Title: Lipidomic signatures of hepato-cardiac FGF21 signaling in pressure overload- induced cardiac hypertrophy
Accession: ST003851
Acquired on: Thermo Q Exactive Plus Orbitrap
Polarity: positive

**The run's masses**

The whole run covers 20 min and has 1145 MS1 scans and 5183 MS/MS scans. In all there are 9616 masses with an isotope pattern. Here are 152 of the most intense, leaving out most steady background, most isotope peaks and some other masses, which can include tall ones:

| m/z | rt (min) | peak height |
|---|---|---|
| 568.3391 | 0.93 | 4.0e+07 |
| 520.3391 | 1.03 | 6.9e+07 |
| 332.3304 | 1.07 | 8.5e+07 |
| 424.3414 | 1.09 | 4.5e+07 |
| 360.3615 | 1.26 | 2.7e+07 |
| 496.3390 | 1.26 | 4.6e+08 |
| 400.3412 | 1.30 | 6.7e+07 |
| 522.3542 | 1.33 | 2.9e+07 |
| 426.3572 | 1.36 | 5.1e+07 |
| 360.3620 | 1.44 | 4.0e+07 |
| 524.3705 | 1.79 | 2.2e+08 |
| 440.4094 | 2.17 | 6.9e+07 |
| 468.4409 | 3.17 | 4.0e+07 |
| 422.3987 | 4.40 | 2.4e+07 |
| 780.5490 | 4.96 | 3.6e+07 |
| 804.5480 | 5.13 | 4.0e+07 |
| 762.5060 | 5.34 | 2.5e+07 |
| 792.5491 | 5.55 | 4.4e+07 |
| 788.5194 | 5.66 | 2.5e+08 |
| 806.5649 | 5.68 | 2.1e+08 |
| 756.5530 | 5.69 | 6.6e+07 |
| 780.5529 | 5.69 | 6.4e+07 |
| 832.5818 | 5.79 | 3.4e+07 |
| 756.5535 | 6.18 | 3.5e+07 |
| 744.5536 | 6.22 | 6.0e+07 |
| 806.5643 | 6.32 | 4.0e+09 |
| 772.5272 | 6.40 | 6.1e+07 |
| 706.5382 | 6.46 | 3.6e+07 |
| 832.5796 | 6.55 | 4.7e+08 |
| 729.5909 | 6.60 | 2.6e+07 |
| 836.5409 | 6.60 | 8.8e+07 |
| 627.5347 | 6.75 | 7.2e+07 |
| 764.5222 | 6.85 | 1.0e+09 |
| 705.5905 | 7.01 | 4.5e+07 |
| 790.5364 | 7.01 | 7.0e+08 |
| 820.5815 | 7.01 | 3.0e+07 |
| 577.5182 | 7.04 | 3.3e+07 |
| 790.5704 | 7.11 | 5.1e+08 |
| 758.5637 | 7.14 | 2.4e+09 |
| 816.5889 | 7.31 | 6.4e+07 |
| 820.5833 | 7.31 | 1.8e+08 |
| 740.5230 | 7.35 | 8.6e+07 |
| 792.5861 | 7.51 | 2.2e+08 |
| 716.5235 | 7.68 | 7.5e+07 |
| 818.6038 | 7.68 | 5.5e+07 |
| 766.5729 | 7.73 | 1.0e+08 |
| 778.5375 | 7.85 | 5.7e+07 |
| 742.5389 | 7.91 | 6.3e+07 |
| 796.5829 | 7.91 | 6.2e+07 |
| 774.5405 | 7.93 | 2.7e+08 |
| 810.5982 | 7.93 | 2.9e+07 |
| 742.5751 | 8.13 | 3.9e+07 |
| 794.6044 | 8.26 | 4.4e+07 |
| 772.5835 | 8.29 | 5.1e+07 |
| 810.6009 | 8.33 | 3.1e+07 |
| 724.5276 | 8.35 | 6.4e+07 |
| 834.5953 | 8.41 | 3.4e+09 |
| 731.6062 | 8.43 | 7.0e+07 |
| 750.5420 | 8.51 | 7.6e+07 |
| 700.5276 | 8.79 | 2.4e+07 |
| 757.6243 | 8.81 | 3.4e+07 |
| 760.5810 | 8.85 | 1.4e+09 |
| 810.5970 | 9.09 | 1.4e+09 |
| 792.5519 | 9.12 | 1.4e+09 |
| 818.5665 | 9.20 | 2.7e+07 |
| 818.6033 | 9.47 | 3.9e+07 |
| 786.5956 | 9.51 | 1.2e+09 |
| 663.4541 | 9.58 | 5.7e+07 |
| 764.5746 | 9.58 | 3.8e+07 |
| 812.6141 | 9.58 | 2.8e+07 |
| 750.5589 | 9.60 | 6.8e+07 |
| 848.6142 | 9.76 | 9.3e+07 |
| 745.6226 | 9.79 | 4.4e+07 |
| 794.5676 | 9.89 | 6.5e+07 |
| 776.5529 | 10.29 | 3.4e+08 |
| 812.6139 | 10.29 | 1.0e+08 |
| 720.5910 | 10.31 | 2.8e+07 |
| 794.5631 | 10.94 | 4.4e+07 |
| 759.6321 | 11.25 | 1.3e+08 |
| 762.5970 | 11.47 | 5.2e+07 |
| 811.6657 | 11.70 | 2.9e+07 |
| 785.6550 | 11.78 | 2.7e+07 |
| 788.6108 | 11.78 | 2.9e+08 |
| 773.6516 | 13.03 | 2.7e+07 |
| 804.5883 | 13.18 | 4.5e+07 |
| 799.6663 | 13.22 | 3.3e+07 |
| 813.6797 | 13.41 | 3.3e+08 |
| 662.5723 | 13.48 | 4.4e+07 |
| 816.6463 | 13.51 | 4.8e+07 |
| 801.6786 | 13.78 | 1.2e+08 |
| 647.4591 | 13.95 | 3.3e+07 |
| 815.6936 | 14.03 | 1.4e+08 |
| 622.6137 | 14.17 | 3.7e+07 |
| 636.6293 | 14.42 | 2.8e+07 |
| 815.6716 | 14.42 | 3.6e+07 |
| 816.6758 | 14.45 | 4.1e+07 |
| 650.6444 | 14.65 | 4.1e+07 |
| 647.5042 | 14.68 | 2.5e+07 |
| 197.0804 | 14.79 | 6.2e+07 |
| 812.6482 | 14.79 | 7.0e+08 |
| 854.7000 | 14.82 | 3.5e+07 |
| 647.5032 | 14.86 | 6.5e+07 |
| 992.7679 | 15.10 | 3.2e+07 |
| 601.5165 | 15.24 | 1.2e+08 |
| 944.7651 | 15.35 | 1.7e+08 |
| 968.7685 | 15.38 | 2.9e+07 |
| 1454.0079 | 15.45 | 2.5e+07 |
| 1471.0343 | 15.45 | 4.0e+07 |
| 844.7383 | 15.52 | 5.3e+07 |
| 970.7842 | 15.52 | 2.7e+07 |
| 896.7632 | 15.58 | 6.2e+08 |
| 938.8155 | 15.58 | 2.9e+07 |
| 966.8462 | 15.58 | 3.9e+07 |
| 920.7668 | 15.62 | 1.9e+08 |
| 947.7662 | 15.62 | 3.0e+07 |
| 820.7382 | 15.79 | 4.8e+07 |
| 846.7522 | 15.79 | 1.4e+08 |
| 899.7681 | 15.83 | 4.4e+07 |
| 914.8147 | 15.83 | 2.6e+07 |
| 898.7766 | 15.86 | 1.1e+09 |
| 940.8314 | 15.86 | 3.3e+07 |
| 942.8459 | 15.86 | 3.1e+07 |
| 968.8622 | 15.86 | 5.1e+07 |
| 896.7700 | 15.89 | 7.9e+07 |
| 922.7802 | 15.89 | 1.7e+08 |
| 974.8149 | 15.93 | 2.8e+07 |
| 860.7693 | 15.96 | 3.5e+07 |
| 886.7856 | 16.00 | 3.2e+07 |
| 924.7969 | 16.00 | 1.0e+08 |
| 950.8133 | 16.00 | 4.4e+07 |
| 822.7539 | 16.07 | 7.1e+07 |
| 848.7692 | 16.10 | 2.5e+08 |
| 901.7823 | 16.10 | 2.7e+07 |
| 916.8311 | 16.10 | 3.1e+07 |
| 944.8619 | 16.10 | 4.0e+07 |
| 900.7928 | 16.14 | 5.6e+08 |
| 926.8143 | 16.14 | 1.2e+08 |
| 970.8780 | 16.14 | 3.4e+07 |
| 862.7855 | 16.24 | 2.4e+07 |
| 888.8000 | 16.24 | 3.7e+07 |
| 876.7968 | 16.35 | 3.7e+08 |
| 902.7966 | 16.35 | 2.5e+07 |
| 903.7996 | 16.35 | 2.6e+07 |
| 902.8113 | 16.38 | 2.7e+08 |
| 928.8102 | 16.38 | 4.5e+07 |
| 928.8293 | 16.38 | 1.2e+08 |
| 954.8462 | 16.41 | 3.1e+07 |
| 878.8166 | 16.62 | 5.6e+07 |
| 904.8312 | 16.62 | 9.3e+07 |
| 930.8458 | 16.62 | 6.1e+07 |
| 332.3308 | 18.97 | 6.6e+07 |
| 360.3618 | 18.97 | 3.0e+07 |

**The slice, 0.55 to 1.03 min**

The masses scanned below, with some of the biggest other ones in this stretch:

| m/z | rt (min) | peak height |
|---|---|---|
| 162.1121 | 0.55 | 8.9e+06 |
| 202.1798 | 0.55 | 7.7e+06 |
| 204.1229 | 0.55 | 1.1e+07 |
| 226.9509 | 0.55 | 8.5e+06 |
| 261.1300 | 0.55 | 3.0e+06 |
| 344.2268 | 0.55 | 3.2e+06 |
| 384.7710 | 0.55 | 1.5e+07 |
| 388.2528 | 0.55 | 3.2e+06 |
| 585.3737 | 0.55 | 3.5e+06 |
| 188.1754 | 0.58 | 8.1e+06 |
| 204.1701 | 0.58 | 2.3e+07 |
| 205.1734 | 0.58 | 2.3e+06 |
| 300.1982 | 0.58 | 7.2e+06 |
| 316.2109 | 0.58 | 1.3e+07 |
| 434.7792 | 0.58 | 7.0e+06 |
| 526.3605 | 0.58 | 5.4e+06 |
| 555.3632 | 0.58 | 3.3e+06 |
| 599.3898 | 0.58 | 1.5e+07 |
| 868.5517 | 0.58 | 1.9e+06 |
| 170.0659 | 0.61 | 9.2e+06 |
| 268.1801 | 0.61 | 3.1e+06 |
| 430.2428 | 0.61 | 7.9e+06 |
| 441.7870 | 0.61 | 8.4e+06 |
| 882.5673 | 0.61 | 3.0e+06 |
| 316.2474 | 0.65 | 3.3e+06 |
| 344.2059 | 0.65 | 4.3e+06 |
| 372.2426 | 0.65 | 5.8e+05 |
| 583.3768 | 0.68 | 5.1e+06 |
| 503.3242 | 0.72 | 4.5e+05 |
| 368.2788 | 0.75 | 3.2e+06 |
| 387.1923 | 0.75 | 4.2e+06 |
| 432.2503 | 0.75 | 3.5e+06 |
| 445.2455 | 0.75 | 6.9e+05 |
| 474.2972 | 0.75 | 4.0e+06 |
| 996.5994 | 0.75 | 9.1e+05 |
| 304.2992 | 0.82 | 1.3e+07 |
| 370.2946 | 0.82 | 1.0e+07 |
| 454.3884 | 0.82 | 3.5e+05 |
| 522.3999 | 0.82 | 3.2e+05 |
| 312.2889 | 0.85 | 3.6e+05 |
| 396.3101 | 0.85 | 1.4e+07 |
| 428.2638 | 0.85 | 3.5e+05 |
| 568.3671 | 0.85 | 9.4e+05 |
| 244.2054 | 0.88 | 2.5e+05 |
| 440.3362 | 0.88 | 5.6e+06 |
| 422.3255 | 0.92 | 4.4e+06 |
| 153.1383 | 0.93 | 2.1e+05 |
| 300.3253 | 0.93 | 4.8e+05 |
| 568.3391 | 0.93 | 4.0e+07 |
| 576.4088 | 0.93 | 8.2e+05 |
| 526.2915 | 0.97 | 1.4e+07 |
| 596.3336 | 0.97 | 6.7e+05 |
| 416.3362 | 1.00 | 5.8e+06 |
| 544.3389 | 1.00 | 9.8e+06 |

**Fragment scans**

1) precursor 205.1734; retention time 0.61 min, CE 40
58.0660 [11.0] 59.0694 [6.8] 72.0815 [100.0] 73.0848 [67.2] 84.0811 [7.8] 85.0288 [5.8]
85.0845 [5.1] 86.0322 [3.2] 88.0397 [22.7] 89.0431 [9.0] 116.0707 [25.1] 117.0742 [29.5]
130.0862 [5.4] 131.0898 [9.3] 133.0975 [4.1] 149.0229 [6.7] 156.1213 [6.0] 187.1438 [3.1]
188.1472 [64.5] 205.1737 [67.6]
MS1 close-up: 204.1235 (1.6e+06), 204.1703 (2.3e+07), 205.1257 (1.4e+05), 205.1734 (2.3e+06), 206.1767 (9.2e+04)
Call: The ion is C9H22N3O2+. What was isolated is the M+1 isotope of that ion.

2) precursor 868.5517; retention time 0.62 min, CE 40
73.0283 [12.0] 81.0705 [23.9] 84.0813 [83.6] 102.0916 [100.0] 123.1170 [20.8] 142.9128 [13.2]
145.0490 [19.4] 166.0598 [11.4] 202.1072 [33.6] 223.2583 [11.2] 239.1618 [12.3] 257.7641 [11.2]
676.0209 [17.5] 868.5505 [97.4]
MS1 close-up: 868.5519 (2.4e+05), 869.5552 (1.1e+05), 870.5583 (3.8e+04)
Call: By mass alone: 123.1170 C9H15+, 84.0813 C5H10N+, 81.0705 C6H9+, 73.0283 C3H5O2+.

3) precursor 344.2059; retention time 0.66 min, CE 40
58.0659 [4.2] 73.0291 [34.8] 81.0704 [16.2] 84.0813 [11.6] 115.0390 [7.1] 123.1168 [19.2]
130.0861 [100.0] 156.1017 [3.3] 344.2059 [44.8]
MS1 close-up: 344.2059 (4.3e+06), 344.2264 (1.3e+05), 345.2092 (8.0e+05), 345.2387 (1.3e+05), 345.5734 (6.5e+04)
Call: Likely formula C17H29NO6 ([M+H]+, ion C17H30NO6+). (p = 0.71).
Assigned peaks:
  344.2059 = C17H30NO6+ (precursor)
  130.0861 = C6H12NO2+
  123.1168 = C9H15+
  115.0390 = C5H7O3+
  84.0813 = C5H10N+
  81.0704 = C6H9+
  73.0291 = C3H5O2+
  58.0659 = C3H8N+

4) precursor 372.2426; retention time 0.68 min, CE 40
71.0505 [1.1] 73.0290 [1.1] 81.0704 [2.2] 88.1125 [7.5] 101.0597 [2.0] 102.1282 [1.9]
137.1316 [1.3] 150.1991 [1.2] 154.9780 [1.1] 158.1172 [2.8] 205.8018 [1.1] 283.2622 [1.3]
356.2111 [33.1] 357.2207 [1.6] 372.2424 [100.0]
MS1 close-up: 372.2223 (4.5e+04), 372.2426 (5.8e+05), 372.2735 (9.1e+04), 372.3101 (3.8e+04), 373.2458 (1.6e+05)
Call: [M]+ of C25H30N3, probably Gentian violet cation, CN(C)c1ccc(C(=C2C=CC(=[N+](C)C)C=C2)c2ccc(N(C)C)cc2)cc1. (p = 0.82). Class: Benzene and substituted derivatives.
Possible structures (probability):
  Gentian violet cation, CN(C)c1ccc(C(=C2C=CC(=[N+](C)C)C=C2)c2ccc(N(C)C)cc2)cc1 as [M]+ (82%)
  methylrosaniline, CN(C)c1ccc(C(O)(c2ccc(N(C)C)cc2)c2ccc(N(C)C)cc2)cc1 as [M+H-H2O]+ (6%)
  not listed (12%)
Assigned peaks:
  372.2424 = C25H30N3+ (precursor)
  356.2111 = C24H26N3+
  102.1282 = C6H16N+
  88.1125 = C5H14N+
  81.0704 = C6H9+

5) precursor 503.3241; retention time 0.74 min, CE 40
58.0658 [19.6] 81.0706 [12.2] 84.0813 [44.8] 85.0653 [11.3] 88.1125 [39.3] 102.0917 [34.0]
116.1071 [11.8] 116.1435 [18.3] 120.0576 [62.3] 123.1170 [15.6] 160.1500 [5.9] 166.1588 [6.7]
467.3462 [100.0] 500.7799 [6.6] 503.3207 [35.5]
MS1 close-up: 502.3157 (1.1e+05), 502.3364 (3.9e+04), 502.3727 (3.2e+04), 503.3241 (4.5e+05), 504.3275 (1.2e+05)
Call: By mass alone: 166.1588 C11H20N+, 123.1170 C9H15+, 116.1435 C7H18N+, 88.1125 C5H14N+, 85.0653 C5H9O+, 84.0813 C5H10N+, 81.0706 C6H9+, 58.0658 C3H8N+.

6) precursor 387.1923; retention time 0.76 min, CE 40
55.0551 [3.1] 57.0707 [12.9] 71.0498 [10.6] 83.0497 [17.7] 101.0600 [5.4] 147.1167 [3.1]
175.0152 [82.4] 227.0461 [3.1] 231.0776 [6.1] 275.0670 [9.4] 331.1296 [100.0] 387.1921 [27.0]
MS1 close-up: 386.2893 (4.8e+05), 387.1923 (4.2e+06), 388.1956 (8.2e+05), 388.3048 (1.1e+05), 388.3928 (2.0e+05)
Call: Tentative composition C21H27N2O5+. (p = 0.75).
Assigned peaks:
  387.1921 = C21H27N2O5+ (precursor)
  331.1296 = C17H19N2O5+
  275.0670 = C13H11N2O5+
  231.0776 = C12H11N2O3+
  101.0600 = C5H9O2+
  83.0497 = C5H7O+
  71.0498 = C4H7O+
  57.0707 = C4H9+

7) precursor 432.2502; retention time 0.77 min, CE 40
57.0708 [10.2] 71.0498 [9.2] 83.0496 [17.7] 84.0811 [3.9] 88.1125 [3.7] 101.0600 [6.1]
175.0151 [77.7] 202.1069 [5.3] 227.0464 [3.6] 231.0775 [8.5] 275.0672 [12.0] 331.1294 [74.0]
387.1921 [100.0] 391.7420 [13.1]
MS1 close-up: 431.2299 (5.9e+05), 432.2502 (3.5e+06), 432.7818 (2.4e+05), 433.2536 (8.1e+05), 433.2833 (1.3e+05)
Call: Probably CAR 16:3, C23H39NO4, as [M+K]+. Another ion of the same compound would help confirm this. (p = 0.71).
Assigned peaks:
  387.1921 = C21H32KO4+
  275.0672 = C13H16KO4+
  231.0775 = C12H16KO2+
  202.1069 = C9H16NO4+
  175.0151 = C8H8KO2+
  101.0600 = C5H9O2+
  83.0496 = C5H7O+
  71.0498 = C4H7O+
  57.0708 = C4H9+

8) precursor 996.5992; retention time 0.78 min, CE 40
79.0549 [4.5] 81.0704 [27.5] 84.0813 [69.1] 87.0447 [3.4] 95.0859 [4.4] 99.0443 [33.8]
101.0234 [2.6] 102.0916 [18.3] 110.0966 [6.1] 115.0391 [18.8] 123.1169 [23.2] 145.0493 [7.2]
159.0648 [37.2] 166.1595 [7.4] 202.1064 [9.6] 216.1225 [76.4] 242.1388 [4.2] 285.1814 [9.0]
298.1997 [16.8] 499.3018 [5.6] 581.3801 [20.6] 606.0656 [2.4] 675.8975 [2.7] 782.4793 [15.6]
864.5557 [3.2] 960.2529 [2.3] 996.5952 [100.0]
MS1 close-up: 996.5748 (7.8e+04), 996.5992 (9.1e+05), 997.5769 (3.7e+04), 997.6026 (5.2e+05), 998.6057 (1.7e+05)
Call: By mass alone: 166.1595 C11H20N+, 123.1169 C9H15+, 115.0391 C5H7O3+, 110.0966 C7H12N+, 95.0859 C7H11+, 84.0813 C5H10N+, 81.0704 C6H9+, 79.0549 C6H7+.

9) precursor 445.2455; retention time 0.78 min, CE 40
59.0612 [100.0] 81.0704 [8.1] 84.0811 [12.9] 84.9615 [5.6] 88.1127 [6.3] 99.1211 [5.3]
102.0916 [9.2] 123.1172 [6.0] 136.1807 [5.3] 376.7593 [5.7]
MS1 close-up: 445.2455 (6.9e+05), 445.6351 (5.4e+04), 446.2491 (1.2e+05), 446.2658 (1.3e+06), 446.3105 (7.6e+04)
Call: Tentative formulas, best first: C24H29N8O+, score 0.08. By mass alone: 123.1172 C9H15+, 88.1127 C5H14N+, 84.0811 C5H10N+, 81.0704 C6H9+, 59.0612 C2H7N2+.

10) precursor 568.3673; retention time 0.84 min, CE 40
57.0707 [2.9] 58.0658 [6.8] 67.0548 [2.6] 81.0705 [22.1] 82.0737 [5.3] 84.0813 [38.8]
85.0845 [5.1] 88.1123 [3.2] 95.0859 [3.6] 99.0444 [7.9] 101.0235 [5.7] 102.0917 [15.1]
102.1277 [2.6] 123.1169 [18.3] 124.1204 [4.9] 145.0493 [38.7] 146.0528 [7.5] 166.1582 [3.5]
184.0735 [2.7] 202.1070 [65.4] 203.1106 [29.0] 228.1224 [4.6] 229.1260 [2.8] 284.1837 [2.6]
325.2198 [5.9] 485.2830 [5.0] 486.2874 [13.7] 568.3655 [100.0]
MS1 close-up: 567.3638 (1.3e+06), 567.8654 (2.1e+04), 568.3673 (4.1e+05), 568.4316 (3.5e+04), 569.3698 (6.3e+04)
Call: Likely formula C30H50N2O8 ([M+H]+, ion C30H51N2O8+). What was isolated is the M+1 isotope of that ion. (p = 0.83)

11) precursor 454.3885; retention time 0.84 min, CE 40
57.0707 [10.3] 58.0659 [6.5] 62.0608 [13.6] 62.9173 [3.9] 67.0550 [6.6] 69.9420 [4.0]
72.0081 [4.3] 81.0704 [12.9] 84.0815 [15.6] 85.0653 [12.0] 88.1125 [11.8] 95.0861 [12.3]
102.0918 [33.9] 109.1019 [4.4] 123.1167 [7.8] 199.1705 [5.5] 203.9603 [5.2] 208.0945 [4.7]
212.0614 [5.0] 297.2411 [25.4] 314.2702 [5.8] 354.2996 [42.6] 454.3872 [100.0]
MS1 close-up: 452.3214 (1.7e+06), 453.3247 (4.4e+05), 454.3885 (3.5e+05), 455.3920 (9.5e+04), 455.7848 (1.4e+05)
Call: By mass alone: 123.1167 C9H15+, 109.1019 C8H13+, 95.0861 C7H11+, 88.1125 C5H14N+, 84.0815 C5H10N+, 81.0704 C6H9+, 72.0081 C2H2NO2+, 67.0550 C5H7+, 62.0608 C2H8NO+, 58.0659 C3H8N+, 57.0707 C4H9+.

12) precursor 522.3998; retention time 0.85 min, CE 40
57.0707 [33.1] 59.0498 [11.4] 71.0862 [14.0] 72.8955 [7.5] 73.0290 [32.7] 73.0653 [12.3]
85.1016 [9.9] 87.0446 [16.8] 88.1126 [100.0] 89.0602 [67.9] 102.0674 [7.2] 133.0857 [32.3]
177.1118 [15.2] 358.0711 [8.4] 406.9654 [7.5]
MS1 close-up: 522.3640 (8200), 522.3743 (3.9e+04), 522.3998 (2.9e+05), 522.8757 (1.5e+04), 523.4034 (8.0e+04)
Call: Tentative formulas, best first: C27H56NO8+, score 0.76. Assuming C27H56NO8+: fragment formulas: 87.0446 C4H7O2+, 85.1016 C6H13+, 73.0653 C4H9O+, 73.0290 C3H5O2+, 71.0862 C5H11+, 59.0498 C3H7O+, 57.0707 C4H9+.

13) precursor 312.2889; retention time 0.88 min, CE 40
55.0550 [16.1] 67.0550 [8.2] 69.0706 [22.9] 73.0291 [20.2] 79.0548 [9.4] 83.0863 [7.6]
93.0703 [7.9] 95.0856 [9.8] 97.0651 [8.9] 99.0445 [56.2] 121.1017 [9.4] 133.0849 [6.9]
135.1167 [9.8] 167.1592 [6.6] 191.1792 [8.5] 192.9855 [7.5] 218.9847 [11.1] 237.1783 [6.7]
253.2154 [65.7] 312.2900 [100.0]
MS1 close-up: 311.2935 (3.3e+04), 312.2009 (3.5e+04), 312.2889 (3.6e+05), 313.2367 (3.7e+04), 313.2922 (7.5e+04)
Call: Likely formula C19H38NO2 ([M]+, ion C19H38NO2+). (p = 0.90). Class: Organonitrogen compounds.
Assigned peaks:
  312.2900 = C19H38NO2+ (precursor)
  253.2154 = C16H29O2+
  135.1167 = C10H15+
  121.1017 = C9H13+
  99.0445 = C5H7O2+
  97.0651 = C6H9O+
  95.0856 = C7H11+
  93.0703 = C7H9+
  83.0863 = C6H11+
  79.0548 = C6H7+
  73.0291 = C3H5O2+
  69.0706 = C5H9+
  67.0550 = C5H7+
  55.0550 = C4H7+

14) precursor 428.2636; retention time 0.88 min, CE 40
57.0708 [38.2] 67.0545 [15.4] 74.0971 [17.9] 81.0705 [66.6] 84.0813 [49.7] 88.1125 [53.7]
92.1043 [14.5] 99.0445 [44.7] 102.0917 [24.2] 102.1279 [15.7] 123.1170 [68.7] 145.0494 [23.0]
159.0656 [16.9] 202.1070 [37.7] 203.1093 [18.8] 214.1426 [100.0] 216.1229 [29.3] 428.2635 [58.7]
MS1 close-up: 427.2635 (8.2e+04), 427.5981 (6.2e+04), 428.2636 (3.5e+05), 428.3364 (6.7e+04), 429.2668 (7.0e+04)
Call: By mass alone: 123.1170 C9H15+, 102.1279 C6H16N+, 88.1125 C5H14N+, 84.0813 C5H10N+, 81.0705 C6H9+, 74.0971 C4H12N+, 67.0545 C5H7+, 57.0708 C4H9+.

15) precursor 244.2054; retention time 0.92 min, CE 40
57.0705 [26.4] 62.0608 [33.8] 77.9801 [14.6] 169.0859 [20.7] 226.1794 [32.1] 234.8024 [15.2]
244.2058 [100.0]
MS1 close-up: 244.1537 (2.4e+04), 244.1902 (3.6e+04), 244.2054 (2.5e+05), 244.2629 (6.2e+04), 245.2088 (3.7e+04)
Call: The ion is C17H26N+. This scan alone may not settle the call.

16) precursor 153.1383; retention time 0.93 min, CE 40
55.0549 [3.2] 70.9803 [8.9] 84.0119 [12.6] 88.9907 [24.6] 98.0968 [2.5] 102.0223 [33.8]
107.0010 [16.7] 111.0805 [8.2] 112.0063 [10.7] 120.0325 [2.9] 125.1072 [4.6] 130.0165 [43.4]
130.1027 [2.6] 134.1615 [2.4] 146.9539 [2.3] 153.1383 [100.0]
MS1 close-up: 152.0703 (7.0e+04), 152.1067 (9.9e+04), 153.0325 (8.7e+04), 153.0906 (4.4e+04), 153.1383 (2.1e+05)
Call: Tentative composition C9H17N2+. Much of the strong signal is not assigned to this ion.

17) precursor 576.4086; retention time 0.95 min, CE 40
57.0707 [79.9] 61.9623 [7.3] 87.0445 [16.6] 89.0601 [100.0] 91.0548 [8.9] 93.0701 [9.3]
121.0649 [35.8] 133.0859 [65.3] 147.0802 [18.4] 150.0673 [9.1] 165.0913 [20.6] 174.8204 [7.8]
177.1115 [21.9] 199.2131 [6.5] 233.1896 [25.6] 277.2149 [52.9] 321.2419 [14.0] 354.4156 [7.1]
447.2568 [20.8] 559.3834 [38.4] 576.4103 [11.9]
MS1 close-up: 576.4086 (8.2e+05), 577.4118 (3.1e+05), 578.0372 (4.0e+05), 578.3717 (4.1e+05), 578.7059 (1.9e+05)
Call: [M+NH4]+ of C30H54O9; best candidate, uncertain: Anapoe-X-114, CC(C)(C)CC(C)(C)c1ccc(OCCOCCOCCOCCOCCOCCOCCOCCO)cc1. (p = 0.53).
Possible structures for C30H54O9 [M+NH4]+ (probability):
  Anapoe-X-114, CC(C)(C)CC(C)(C)c1ccc(OCCOCCOCCOCCOCCOCCOCCOCCO)cc1 (53%)
  CCCCCCCCc1ccc(OCCOCCOCCOCCOCCOCCOCCOCCO)cc1 (11%)
  not listed (36%)
Assigned peaks:
  576.4103 = C30H58NO9+ (precursor)
  559.3834 = C30H55O9+
  233.1896 = C16H25O+
  165.0913 = C10H13O2+
  147.0802 = C10H11O+
  133.0859 = C6H13O3+
  121.0649 = C8H9O+
  93.0701 = C7H9+
  91.0548 = C7H7+
  89.0601 = C4H9O2+
  87.0445 = C4H7O2+
  57.0707 = C4H9+

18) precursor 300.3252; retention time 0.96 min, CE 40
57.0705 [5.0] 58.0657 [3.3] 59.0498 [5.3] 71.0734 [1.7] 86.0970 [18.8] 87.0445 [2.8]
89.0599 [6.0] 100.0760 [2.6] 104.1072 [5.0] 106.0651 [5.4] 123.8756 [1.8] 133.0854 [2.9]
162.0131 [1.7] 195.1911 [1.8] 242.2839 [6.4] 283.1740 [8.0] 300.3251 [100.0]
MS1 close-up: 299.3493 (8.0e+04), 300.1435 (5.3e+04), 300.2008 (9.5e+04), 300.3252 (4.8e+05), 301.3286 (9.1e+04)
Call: [M]+ of C19H42NO; a weak lead is 2-hydroxypropyl-dimethyl-tetradecylazanium, CCCCCCCCCCCCCC[N+](C)(C)CC(C)O or something close to it. (p = 0.64).
Assigned peaks:
  300.3251 = C19H42NO+ (precursor)
  242.2839 = C16H36N+
  104.1072 = C5H14NO+
  86.0970 = C5H12N+
  59.0498 = C3H7O+
  58.0657 = C3H8N+
  57.0705 = C4H9+

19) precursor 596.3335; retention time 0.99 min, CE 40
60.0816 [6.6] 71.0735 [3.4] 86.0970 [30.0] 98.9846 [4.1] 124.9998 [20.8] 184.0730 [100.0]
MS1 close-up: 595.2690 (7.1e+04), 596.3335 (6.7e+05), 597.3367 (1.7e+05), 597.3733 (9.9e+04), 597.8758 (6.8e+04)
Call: By mass alone: 86.0970 C5H12N+, 60.0816 C3H10N+.

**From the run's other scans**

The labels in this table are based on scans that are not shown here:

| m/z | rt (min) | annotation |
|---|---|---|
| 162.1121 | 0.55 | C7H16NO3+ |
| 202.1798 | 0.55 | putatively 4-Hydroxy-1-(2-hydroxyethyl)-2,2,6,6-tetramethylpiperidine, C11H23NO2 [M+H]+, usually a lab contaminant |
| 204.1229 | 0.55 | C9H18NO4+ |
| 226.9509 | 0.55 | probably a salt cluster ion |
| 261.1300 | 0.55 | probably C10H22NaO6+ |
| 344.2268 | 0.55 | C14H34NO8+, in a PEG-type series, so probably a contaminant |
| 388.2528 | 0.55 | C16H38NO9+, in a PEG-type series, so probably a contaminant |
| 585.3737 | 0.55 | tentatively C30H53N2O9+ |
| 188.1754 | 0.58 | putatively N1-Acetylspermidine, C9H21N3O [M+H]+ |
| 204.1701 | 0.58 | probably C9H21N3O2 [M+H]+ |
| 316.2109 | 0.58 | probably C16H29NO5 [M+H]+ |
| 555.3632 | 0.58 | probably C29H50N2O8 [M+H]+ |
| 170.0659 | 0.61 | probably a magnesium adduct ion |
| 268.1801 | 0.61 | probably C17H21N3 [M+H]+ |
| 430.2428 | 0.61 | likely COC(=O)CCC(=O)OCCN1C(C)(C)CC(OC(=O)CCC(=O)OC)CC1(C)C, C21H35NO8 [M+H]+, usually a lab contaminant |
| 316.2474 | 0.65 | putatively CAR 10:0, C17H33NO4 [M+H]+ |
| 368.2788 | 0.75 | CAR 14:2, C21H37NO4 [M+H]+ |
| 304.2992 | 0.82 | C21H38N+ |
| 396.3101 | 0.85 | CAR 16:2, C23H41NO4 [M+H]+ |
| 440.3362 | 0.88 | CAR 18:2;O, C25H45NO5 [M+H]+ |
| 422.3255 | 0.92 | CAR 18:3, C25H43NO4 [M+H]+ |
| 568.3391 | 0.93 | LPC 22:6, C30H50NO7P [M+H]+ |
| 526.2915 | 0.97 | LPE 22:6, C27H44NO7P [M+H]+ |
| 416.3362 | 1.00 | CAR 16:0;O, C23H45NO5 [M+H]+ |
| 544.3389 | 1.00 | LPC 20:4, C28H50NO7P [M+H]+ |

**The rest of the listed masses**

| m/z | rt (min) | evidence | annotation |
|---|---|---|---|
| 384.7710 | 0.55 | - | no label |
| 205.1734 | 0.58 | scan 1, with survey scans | probably an isotope peak of 204.1701 |
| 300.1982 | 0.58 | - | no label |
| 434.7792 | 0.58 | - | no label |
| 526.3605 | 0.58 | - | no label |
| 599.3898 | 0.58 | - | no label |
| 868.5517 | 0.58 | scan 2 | no label |
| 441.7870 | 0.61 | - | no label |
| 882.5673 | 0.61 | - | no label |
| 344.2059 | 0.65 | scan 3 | probably C17H29NO6 [M+H]+ |
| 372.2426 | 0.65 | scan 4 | likely Gentian violet cation, C25H30N3 [M]+, usually a lab contaminant |
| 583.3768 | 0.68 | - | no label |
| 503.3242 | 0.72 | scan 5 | no label |
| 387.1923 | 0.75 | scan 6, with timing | C21H27N2O5+, probably an in-source fragment of the molecule that gives 432.2503 (likely CAR 16:3) |
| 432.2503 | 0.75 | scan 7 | likely CAR 16:3, C23H39NO4 [M+K]+ |
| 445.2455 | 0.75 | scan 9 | no label |
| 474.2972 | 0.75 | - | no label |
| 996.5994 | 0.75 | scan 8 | no label |
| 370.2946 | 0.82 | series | likely an ethoxylated polymer, in a series 44.026 Da apart in neutral mass |
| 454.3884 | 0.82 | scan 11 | no label |
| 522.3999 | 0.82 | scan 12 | no label |
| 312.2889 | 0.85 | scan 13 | probably C19H38NO2 [M]+ |
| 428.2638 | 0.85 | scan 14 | no label |
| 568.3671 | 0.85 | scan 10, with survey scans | probably an isotope peak of 567.3638 |
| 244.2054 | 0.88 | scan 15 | probably C17H26N+ |
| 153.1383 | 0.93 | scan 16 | tentatively C9H17N2+ (the spectrum may be mixed) |
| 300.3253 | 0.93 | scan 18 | tentatively 2-hydroxypropyl-dimethyl-tetradecylazanium or an isomer, C19H42NO [M]+, usually a lab contaminant |
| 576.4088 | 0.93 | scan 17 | tentatively Anapoe-X-114, C30H54O9 [M+NH4]+, usually a lab contaminant |
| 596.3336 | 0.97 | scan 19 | no label |

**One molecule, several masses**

- At 0.75 min, 2 masses probably come from one molecule, likely CAR 16:3 (C23H39NO4): 432.2503 [M+K]+ and 387.1923 fragment.